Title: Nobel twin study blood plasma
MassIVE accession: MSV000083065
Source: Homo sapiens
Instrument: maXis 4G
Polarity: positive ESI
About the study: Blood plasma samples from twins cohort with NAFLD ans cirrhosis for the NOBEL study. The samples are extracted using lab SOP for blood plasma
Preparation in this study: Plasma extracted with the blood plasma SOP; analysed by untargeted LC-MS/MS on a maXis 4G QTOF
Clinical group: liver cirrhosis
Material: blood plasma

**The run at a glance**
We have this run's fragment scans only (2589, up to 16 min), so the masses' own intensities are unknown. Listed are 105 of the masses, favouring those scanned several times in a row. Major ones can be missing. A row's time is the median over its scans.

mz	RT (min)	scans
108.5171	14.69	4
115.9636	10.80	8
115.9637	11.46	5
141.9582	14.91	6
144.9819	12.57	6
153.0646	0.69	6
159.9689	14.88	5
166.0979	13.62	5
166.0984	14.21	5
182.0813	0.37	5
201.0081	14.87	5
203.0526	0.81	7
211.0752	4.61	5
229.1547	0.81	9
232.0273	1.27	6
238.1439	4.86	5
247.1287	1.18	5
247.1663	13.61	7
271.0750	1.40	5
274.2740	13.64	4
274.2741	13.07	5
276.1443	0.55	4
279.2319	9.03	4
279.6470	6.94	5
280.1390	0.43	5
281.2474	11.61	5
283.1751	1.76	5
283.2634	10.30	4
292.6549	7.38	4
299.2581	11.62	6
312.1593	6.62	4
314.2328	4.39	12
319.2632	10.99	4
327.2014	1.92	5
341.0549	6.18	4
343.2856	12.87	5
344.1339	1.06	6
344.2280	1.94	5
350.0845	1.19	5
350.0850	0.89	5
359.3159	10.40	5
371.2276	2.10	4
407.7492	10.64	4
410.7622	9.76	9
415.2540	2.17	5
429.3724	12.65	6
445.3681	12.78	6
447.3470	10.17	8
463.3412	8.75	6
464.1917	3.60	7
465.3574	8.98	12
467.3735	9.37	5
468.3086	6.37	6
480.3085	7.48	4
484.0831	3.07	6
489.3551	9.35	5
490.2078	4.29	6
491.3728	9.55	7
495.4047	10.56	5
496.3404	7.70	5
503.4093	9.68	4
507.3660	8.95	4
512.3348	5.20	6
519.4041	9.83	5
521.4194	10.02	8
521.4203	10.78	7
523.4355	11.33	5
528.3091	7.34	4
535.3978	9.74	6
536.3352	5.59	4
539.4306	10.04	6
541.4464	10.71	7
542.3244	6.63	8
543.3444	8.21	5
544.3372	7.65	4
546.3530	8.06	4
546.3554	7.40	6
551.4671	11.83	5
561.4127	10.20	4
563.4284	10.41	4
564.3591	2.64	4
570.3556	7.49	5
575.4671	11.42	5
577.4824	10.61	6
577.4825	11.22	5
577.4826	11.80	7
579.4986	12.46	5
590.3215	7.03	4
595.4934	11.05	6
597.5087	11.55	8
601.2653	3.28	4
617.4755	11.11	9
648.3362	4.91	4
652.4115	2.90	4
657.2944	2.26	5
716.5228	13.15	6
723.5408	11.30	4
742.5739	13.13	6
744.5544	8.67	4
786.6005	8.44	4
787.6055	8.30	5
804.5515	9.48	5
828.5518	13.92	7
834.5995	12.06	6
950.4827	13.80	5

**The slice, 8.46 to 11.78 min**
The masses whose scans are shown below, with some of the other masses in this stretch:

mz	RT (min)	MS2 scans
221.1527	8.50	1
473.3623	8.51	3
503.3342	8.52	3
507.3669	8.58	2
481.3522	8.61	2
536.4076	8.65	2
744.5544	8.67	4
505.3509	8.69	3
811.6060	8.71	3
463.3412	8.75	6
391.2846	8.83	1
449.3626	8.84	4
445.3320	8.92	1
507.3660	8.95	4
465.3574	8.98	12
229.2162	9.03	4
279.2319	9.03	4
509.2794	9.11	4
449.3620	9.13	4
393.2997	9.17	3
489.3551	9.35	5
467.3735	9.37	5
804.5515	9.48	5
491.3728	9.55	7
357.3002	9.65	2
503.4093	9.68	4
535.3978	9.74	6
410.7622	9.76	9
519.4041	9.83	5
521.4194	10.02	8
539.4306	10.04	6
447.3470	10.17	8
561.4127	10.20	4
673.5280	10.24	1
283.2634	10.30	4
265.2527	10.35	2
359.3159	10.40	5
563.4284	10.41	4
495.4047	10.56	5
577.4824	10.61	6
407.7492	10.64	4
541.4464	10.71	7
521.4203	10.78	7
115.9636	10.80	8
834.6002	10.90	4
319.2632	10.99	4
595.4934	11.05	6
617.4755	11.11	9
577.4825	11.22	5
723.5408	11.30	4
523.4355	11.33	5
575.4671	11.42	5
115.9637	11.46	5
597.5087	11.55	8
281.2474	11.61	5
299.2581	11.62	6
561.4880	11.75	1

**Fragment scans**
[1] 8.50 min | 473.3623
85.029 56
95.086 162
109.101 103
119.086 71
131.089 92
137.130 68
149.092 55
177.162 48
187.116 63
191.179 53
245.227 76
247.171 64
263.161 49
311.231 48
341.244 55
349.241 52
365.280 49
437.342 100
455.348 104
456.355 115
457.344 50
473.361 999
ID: Ion formula C30H49O4+; adduct and structure open.

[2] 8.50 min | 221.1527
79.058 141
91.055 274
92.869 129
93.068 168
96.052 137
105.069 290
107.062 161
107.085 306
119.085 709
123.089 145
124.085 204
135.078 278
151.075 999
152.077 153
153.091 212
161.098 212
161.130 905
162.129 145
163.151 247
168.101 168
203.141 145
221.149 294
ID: Neutral losses: H2O to 203.141. By mass alone: 151.075 C9H11O2+, 119.085 C9H11+, 107.085 C8H11+, 105.069 C8H9+.

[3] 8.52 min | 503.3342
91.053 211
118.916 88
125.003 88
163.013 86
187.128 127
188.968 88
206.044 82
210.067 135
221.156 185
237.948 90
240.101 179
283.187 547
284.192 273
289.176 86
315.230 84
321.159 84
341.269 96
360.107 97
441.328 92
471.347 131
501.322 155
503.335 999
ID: Best ion formula, uncertain: C28H48NaO6+. A better scan would help confirm this.

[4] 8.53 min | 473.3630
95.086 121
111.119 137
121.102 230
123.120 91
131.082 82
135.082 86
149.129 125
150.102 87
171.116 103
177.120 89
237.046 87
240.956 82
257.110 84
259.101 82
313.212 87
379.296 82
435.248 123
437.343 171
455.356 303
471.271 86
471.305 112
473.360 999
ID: Best ion formula, uncertain: C30H49O4+.

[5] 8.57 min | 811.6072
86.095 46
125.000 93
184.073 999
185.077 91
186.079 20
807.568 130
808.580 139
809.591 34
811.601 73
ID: Likely the lipid PC 38:4 (C46H84NO8P, [M+H]+). What was isolated is the M+1 isotope of that ion. Estimated probability 0.76.

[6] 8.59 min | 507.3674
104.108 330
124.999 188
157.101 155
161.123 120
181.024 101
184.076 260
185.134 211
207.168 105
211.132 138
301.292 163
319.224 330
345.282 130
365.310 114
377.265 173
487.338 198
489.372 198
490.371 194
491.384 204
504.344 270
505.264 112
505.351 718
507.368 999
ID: By mass alone: 157.101 C12H13+.

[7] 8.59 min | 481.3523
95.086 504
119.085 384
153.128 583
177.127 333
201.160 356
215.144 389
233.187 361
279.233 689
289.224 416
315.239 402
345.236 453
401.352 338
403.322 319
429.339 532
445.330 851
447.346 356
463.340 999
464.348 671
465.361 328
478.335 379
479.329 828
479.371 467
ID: Neutral losses: H2O to 463.340, 2 H2O to 445.330. Best ion formula, uncertain: C28H49O6+. Another ion of the same compound would help confirm this.

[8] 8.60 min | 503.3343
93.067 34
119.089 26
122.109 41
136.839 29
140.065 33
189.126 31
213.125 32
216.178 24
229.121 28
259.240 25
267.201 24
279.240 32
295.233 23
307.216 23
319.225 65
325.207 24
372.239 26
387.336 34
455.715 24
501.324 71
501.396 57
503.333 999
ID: Best ion formula, uncertain: C28H48NaO6+.

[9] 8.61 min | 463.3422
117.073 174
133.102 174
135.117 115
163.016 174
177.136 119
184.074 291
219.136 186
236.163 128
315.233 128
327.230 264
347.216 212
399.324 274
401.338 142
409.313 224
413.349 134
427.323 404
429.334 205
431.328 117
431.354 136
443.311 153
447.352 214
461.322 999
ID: Best ion formula, uncertain: C28H47O5+.

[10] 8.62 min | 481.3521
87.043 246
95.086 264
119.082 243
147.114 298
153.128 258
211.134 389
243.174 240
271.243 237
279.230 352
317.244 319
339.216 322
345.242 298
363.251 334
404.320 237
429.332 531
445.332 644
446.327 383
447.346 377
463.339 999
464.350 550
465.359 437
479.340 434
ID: Best ion formula, uncertain: C28H49O6+. Another ion of the same compound would help confirm this.

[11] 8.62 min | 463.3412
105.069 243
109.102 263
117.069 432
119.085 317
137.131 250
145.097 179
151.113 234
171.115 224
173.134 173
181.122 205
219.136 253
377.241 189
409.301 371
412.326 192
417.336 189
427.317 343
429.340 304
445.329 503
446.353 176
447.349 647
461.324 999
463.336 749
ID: Neutral losses: H2O to 445.329. By mass alone: 145.097 C6H13N2O2+.

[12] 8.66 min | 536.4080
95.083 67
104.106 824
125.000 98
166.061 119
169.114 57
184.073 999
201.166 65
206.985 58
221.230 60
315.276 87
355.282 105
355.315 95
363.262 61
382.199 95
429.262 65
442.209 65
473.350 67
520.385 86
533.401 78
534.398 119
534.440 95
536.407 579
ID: Tentatively the lipid LPC O-20:1 (C28H58NO6P, [M+H]+). Estimated probability 0.58.

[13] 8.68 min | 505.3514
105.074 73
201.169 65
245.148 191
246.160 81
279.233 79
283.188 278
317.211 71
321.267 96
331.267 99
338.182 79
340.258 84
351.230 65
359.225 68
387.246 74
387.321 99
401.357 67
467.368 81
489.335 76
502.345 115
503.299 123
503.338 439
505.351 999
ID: Best ion formula, uncertain: C30H49O6+.

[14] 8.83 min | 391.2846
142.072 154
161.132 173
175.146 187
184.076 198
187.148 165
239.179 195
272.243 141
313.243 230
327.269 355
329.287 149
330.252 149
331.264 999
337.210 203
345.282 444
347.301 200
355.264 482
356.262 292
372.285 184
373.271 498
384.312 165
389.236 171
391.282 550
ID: Neutral losses: C2H4O2 to 331.264. Ion formula C24H39O4+; adduct and structure open.

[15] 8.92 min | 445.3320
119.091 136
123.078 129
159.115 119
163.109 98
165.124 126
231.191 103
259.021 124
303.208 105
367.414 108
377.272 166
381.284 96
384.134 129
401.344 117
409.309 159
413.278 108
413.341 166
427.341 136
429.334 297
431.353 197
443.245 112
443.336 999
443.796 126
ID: Best ion formula, uncertain: C28H45O4+. May be an in-source fragment. Some main peaks are unassigned, so the spectrum may be mixed.

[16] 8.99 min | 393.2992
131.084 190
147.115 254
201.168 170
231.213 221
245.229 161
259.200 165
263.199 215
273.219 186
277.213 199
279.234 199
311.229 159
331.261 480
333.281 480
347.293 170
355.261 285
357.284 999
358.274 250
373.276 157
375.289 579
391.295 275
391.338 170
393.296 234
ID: Neutral losses: CH2O2 to 347.293. Best ion formula, uncertain: C24H41O4+.

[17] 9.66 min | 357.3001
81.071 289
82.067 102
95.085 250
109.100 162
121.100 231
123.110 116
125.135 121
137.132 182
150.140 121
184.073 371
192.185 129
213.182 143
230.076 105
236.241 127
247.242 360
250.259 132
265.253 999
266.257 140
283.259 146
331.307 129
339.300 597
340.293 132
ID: By mass alone: 137.132 C10H17+.

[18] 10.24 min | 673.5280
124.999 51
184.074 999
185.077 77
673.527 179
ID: Lipid: SM 32:2;O2 (C37H73N2O6P, [M+H]+).

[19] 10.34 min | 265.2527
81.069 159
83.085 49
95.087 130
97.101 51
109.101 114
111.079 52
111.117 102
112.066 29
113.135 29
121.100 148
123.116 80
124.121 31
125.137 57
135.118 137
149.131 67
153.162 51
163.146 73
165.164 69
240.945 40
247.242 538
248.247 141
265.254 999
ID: Ion formula C18H33O+; adduct and structure open. Estimated probability 1.00.

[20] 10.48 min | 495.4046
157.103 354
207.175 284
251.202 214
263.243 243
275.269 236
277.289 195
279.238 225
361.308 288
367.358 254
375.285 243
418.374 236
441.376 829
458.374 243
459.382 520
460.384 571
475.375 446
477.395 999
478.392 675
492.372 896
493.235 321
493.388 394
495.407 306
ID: Neutral losses: 2 H2O to 459.382. Best ion formula, uncertain: C30H55O5+. Some main peaks are unassigned, so the spectrum may be mixed.

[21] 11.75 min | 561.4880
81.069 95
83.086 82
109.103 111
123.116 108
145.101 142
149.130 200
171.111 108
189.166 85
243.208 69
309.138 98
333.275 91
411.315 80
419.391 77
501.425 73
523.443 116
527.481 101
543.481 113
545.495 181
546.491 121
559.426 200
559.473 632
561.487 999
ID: Ion formula C36H65O4+; adduct and structure open.

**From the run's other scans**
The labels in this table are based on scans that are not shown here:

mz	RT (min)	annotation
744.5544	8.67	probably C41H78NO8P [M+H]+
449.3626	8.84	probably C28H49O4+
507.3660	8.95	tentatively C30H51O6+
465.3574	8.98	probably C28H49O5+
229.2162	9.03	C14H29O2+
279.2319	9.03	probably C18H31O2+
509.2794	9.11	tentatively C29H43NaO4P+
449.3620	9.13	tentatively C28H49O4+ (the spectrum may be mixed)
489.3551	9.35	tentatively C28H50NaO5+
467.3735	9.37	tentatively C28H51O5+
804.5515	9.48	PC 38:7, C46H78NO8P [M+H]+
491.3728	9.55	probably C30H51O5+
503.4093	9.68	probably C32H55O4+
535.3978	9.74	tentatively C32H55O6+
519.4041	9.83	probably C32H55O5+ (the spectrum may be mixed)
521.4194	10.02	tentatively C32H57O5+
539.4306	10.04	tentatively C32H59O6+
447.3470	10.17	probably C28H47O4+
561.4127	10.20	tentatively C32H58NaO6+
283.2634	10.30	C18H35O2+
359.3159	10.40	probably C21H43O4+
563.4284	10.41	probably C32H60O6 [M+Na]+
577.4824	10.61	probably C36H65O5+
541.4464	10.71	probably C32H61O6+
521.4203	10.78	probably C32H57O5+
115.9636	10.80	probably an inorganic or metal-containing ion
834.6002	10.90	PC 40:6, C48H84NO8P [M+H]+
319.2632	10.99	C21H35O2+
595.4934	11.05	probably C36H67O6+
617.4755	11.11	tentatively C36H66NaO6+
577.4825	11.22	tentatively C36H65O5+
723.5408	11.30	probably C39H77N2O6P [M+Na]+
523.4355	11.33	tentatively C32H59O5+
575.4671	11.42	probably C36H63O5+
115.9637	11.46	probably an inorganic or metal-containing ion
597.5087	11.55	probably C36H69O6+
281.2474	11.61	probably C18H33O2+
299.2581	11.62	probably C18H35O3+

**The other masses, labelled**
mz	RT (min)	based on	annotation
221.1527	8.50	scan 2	unassigned
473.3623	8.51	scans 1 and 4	probably C30H49O4+
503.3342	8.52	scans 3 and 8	tentatively C28H48NaO6+
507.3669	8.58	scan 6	unassigned
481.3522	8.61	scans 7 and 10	tentatively C28H49O6+
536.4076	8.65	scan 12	tentatively LPC O-20:1, C28H58NO6P [M+H]+
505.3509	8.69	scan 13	tentatively C30H49O6+
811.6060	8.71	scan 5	perhaps an isotope peak of C46H85NO8P+
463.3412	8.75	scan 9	tentatively C28H47O5+
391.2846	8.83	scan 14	probably C24H39O4+
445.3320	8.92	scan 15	tentatively C28H45O4+ (the spectrum may be mixed)
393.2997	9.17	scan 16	tentatively C24H41O4+
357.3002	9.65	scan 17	unassigned
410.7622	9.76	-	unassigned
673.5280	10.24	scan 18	SM 32:2;O2, C37H73N2O6P [M+H]+
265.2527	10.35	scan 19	C18H33O+
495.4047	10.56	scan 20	tentatively C30H55O5+ (the spectrum may be mixed)
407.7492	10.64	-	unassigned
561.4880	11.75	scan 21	probably C36H65O4+